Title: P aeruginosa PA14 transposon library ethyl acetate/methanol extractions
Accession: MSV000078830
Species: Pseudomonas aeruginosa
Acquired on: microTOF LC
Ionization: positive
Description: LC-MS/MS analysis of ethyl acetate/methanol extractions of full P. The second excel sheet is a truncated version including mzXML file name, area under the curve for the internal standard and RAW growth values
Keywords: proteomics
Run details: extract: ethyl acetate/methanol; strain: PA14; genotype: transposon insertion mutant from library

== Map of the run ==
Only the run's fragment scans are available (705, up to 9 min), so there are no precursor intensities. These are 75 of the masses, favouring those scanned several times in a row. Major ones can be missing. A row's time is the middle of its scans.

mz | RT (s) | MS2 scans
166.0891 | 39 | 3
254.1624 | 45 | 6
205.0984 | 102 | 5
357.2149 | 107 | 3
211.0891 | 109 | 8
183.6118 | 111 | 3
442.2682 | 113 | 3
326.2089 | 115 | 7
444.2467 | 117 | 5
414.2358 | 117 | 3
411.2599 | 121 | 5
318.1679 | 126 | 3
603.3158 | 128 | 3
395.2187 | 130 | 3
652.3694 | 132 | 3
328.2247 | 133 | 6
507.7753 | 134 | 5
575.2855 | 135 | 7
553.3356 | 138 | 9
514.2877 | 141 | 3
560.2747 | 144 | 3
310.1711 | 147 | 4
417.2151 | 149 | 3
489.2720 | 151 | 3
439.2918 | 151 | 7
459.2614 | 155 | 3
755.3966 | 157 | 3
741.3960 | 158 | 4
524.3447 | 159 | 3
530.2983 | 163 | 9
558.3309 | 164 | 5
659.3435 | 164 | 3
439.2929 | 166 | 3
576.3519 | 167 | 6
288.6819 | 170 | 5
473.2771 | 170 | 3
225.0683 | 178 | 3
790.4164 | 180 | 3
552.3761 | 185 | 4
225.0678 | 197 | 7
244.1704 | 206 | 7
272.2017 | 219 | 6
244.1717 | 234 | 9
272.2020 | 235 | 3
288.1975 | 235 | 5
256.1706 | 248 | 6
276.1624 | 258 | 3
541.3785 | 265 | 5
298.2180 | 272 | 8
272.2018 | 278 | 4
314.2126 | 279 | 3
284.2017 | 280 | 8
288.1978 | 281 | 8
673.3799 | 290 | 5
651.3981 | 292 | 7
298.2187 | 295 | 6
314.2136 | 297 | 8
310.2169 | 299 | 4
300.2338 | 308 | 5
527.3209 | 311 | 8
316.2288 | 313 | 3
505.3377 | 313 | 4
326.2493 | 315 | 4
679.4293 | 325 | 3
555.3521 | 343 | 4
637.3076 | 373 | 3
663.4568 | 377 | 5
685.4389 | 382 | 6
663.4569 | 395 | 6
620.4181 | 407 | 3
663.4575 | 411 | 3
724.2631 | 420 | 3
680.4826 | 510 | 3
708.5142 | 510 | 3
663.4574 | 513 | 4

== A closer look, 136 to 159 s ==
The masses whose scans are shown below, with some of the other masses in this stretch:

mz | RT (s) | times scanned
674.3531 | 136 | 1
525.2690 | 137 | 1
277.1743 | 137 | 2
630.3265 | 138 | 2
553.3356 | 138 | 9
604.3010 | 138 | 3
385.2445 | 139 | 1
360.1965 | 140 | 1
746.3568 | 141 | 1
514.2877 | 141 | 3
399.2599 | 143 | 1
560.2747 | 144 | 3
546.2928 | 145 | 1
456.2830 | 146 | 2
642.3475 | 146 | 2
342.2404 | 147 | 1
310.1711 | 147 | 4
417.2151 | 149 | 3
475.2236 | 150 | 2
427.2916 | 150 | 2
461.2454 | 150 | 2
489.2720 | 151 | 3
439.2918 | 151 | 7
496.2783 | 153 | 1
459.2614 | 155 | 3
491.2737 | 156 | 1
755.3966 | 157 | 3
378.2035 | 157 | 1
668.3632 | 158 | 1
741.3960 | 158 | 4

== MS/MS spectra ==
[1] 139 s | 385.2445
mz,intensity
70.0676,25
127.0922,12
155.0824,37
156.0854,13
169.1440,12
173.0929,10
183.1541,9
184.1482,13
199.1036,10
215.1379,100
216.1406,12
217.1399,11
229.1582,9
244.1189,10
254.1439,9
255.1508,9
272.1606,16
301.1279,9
Ion formula probably C18H33N4O5+.
Peak assignments: 155.0824 = C7H11N2O2+; 169.1440 = C8H17N4+; 173.0929 = C7H13N2O3+; 199.1036 = C4H15N4O5+; 215.1379 = C10H19N2O3+; 229.1582 = C16H21O+; 244.1189 = C11H18NO5+; 255.1508 = C16H19N2O+; 272.1606 = C12H22N3O4+

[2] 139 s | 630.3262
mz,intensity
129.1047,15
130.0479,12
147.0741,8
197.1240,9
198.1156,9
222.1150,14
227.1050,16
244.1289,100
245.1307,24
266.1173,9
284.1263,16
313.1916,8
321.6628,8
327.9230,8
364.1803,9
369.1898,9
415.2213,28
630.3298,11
C30H44N7O8+; most likely C30H43N7O8 as [M+H]+. No structure assigned. A better scan would help confirm this.
Chance of each structure for C30H43N7O8 [M+H]+: 0.15 NCCCCC(NC(=O)C1CCC(=O)N1)C(=O)NC(Cc1ccccc1)C(=O)N1CCCC1C(=O)NC(CCC(N)=O)C(=O)O (in silico); 0.85 something else
Peak assignments: 197.1240 = C5H17N4O4+; 630.3298 = C30H44N7O8+ (precursor)

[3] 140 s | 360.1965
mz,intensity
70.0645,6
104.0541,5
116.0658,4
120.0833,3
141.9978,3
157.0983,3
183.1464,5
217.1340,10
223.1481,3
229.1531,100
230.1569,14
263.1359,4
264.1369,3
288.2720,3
C16H30N3O4S+; most likely C16H29N3O4S as [M+H]+. No structure assigned.
Chance of each structure for C16H29N3O4S [M+H]+: 0.26 Met-Pro-Ile, CCC(C)C(NC(=O)C1CCCN1C(=O)C(N)CCSC)C(=O)O; 0.21 Met-Pro-Leu, CSCCC(N)C(=O)N1CCCC1C(=O)NC(CC(C)C)C(=O)O; 0.53 something else
Peak assignments: 70.0645 = C4H8N+; 104.0541 = C4H10NS+; 217.1340 = C13H17N2O+; 229.1531 = C11H21N2O3+; 263.1359 = C14H19N2O3+

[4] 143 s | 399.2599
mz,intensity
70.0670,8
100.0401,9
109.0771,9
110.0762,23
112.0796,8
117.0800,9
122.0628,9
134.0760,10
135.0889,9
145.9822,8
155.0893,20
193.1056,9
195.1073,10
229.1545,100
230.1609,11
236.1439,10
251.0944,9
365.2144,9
Ion formula probably C19H35N4O5+.
Chance of each structure for C19H34N4O5 [M+H]+: 0.19 CCC(C)C(NC(=O)C1CCCN1C(=O)C(NC(=O)C(C)N)C(C)C)C(=O)O; 0.03 CCC(C)C(NC(=O)C1CCCN1C(=O)C(NC(=O)CN)C(C)CC)C(=O)O (in silico); 0.78 something else
Peak assignments: 100.0401 = C4H6NO2+; 109.0771 = C6H9N2+; 195.1073 = C5H15N4O4+; 229.1545 = C11H21N2O3+; 236.1439 = C17H18N+; 365.2144 = C18H29N4O4+

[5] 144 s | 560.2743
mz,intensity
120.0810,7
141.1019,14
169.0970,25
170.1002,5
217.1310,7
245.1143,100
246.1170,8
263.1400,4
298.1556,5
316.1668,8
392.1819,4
[M+H]+ of C27H37N5O8; probably CC(N)C(=O)N1CCCC1C(=O)NC(Cc1ccccc1)C(=O)N1CCCC1C(=O)NC(CCC(=O)O)C(=O)O or a near isomer. Likely class: Polypeptides.
Peak assignments: 120.0810 = C8H10N+; 141.1019 = C7H13N2O+; 169.0970 = C8H13N2O2+

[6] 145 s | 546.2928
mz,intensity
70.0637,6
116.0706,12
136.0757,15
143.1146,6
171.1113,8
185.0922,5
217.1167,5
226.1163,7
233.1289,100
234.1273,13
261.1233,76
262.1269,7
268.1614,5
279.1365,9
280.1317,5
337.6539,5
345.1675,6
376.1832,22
Tentatively CC(N)C(=O)NC(C(=O)N1CCCC1C(=O)NC(Cc1ccc(O)cc1)C(=O)N1CCCC1C(=O)O)C(C)C or a related isomer (C27H39N5O7, [M+H]+). Likely class: Polypeptides.
Peak assignments: 70.0637 = C4H8N+; 116.0706 = C5H10NO2+; 136.0757 = C8H10NO+; 185.0922 = C8H13N2O3+; 233.1289 = C13H17N2O2+; 234.1273 = C17H16N+; 261.1233 = C14H17N2O3+; 268.1614 = C8H22N5O5+

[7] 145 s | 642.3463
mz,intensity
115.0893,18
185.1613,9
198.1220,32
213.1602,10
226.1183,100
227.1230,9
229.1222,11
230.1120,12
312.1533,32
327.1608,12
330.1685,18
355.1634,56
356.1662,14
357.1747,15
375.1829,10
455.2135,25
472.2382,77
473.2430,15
C28H48N7O10+; most likely C28H47N7O10 as [M+H]+. No structure assigned.
Peak assignments: 213.1602 = C11H21N2O2+; 226.1183 = C10H16N3O3+

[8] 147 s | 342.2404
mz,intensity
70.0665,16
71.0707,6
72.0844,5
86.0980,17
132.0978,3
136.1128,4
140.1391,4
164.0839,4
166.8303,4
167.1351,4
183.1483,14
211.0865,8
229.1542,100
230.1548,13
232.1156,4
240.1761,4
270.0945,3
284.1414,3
Tentatively diprotin A, CCC(C)C(N)C(=O)N1CCCC1C(=O)NC(C(=O)O)C(C)CC or a related isomer (C17H31N3O4, [M+H]+). Likely class: Carboxylic acids and derivatives.
Chance of each structure for C17H31N3O4 [M+H]+: 0.34 diprotin A, CCC(C)C(N)C(=O)N1CCCC1C(=O)NC(C(=O)O)C(C)CC; 0.05 Leu-Pro-Ile, CCC(C)C(NC(=O)C1CCCN1C(=O)C(N)CC(C)C)C(=O)O; 0.04 CCC(C)C(N)C(=O)N1CCCC1C(=O)NC(C(=O)OC)C(C)C (in silico); 0.04 Ile-Pro-Leu, CCC(C)C(N)C(=O)N1CCCC1C(=O)NC(CC(C)C)C(=O)O; 0.53 something else
Peak assignments: 70.0665 = C4H8N+; 86.0980 = C5H12N+; 183.1483 = C10H19N2O+; 229.1542 = C11H21N2O3+

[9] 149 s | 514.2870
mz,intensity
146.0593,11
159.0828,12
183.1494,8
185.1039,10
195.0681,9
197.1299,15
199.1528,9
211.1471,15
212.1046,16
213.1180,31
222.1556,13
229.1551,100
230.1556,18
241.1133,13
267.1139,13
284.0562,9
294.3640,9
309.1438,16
C23H40N5O8+; most likely C23H39N5O8 as [M+H]+. No structure assigned. A better scan would help confirm this.
Peak assignments: 146.0593 = C9H8NO+; 183.1494 = C10H19N2O+; 185.1039 = C7H13N4O2+; 197.1299 = C10H17N2O2+; 211.1471 = C16H19+; 213.1180 = C5H17N4O5+; 222.1556 = C7H20N5O3+; 229.1551 = C11H21N2O3+; 241.1133 = C6H17N4O6+

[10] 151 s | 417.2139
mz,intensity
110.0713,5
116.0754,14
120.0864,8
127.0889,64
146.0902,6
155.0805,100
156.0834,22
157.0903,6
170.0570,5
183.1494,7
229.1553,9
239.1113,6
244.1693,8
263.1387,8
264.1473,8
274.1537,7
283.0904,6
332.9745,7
Ion formula probably C21H29N4O5+.
Chance of each structure for C21H28N4O5 [M+H]+: 0.09 NCC(=O)N1CCCC1C(=O)NC(Cc1ccccc1)C(=O)N1CCCC1C(=O)O (in silico); 0.04 NCC(=O)N1CCCC1C(=O)N1CCCC1C(=O)NC(Cc1ccccc1)C(=O)O (in silico); 0.87 something else
Peak assignments: 110.0713 = C5H8N3+; 155.0805 = C7H11N2O2+; 170.0570 = C6H8N3O3+; 183.1494 = C10H19N2O+; 229.1553 = C11H21N2O3+; 239.1113 = C10H15N4O3+; 244.1693 = C16H22NO+; 263.1387 = C14H19N2O3+; 264.1473 = C17H18N3+; 274.1537 = C15H20N3O2+

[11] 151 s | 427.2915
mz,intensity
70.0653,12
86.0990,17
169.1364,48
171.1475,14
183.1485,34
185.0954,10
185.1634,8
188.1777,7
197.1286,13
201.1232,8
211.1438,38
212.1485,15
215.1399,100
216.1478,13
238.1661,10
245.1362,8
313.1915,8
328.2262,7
C21H39N4O5+; most likely C21H38N4O5 as [M+H]+. No structure assigned.
Chance of each structure for C21H38N4O5 [M+H]+: 0.23 CC(C)CC(NC(=O)C(N)C(C)C)C(=O)N1CCCC1C(=O)NC(C(=O)O)C(C)C; 0.09 CCC(C)C(NC(=O)C(N)C(C)C)C(=O)N1CCCC1C(=O)NC(C(=O)O)C(C)C (in silico); 0.68 something else
Peak assignments: 70.0653 = C4H8N+; 171.1475 = C9H19N2O+; 183.1485 = C10H19N2O+; 185.0954 = C13H13O+; 185.1634 = C10H21N2O+; 197.1286 = C10H17N2O2+; 201.1232 = C9H17N2O3+; 211.1438 = C11H19N2O2+; 215.1399 = C10H19N2O3+; 216.1478 = C13H18N3+; 238.1661 = C10H24NO5+; 245.1362 = C12H21O5+; 313.1915 = C19H25N2O2+

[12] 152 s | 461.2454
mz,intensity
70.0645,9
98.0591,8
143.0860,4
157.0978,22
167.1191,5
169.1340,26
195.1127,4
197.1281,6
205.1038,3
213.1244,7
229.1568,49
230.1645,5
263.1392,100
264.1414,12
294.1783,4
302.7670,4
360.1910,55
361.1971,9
C20H37N4O6S+; most likely C20H36N4O6S as [M+H]+. No structure assigned. Likely class: Carboxylic acids and derivatives. A better scan would help confirm this.
Chance of each structure for C20H36N4O6S [M+H]+: 0.10 CCC(C)C(NC(=O)C1CCCN1C(=O)C(CCSC)NC(=O)C(N)C(C)O)C(=O)O (in silico); 0.05 CSCCC(NC(=O)C(N)C(C)O)C(=O)N1CCCC1C(=O)NC(CC(C)C)C(=O)O (in silico); 0.85 something else
Peak assignments: 70.0645 = C4H8N+; 98.0591 = C5H8NO+; 157.0978 = C7H13N2O2+; 167.1191 = C9H15N2O+; 169.1340 = C9H17N2O+; 195.1127 = C10H15N2O2+; 197.1281 = C10H17N2O2+; 213.1244 = C10H17N2O3+; 230.1645 = C14H20N3+; 263.1392 = C14H19N2O3+

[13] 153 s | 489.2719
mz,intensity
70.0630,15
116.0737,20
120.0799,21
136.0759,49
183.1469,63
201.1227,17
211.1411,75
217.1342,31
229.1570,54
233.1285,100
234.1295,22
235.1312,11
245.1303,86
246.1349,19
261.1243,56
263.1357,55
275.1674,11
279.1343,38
Tentatively CC(C)CC(N)C(=O)N1CCCC1C(=O)NC(Cc1ccc(O)cc1)C(=O)N1CCCC1C(=O)O or a related isomer (C25H36N4O6, [M+H]+). Likely class: Polypeptides.
Chance of each structure for C25H36N4O6 [M+H]+: 0.18 CC(C)CC(N)C(=O)N1CCCC1C(=O)NC(Cc1ccc(O)cc1)C(=O)N1CCCC1C(=O)O; 0.04 CCC(C)C(N)C(=O)N1CCCC1C(=O)NC(Cc1ccc(O)cc1)C(=O)N1CCCC1C(=O)O (in silico); 0.78 something else
Peak assignments: 120.0799 = C8H10N+; 136.0759 = C8H10NO+; 201.1227 = C9H17N2O3+; 211.1411 = C6H19N4O4+; 217.1342 = C13H17N2O+; 233.1285 = C13H17N2O2+; 263.1357 = C9H19N4O5+; 279.1343 = C14H19N2O4+

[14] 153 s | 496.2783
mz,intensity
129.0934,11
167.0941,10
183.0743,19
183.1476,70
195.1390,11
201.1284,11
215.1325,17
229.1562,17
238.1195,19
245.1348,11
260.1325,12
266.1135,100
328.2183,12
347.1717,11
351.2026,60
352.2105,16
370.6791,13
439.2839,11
Ion formula probably C23H38N5O7+. This ion alone may not settle the call.
Peak assignments: 195.1390 = C12H19O2+; 201.1284 = C14H17O+; 238.1195 = C11H16N3O3+; 245.1348 = C19H17+; 260.1325 = C9H18N5O4+; 266.1135 = C12H16N3O4+; 328.2183 = C11H30N5O6+

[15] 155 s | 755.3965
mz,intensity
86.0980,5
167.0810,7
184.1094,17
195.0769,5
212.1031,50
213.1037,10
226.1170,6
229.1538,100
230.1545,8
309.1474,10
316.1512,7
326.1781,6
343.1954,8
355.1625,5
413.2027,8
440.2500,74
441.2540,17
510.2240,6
C33H55N8O12+; most likely C33H54N8O12 as [M+H]+. No structure assigned.
Peak assignments: 86.0980 = C5H12N+; 167.0810 = C8H11N2O2+; 195.0769 = C9H11N2O3+; 212.1031 = C9H14N3O3+

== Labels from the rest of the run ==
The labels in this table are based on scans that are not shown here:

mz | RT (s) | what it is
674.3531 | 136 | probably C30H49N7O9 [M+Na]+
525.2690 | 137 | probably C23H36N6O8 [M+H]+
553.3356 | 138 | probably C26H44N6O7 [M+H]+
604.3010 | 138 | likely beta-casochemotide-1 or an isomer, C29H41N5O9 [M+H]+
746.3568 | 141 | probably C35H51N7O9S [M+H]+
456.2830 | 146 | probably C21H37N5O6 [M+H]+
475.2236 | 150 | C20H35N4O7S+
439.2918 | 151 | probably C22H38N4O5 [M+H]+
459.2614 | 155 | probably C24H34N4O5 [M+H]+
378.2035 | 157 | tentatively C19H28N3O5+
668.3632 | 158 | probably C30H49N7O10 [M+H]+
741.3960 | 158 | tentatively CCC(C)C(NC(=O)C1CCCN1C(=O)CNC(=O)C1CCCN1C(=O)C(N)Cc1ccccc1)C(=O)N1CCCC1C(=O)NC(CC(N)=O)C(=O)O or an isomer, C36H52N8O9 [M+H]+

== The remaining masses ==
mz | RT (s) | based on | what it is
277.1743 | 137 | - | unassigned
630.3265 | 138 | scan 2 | probably C30H43N7O8 [M+H]+
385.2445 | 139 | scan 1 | tentatively C18H33N4O5+
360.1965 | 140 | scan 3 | probably C16H29N3O4S [M+H]+
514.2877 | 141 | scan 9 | probably C23H39N5O8 [M+H]+
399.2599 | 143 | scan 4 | tentatively C19H35N4O5+
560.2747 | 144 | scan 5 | likely CC(N)C(=O)N1CCCC1C(=O)NC(Cc1ccccc1)C(=O)N1CCCC1C(=O)NC(CCC(=O)O)C(=O)O or an isomer, C27H37N5O8 [M+H]+
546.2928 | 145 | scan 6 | tentatively CC(N)C(=O)NC(C(=O)N1CCCC1C(=O)NC(Cc1ccc(O)cc1)C(=O)N1CCCC1C(=O)O)C(C)C or an isomer, C27H39N5O7 [M+H]+
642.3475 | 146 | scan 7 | probably C28H47N7O10 [M+H]+
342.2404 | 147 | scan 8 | tentatively diprotin A or an isomer, C17H31N3O4 [M+H]+
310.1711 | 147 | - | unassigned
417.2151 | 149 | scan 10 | tentatively C21H29N4O5+
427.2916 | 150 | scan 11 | probably C21H38N4O5 [M+H]+
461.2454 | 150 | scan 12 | probably C20H36N4O6S [M+H]+
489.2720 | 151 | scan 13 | tentatively CC(C)CC(N)C(=O)N1CCCC1C(=O)NC(Cc1ccc(O)cc1)C(=O)N1CCCC1C(=O)O or an isomer, C25H36N4O6 [M+H]+
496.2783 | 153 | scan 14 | tentatively C23H38N5O7+
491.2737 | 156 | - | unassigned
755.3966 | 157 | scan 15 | probably C33H54N8O12 [M+H]+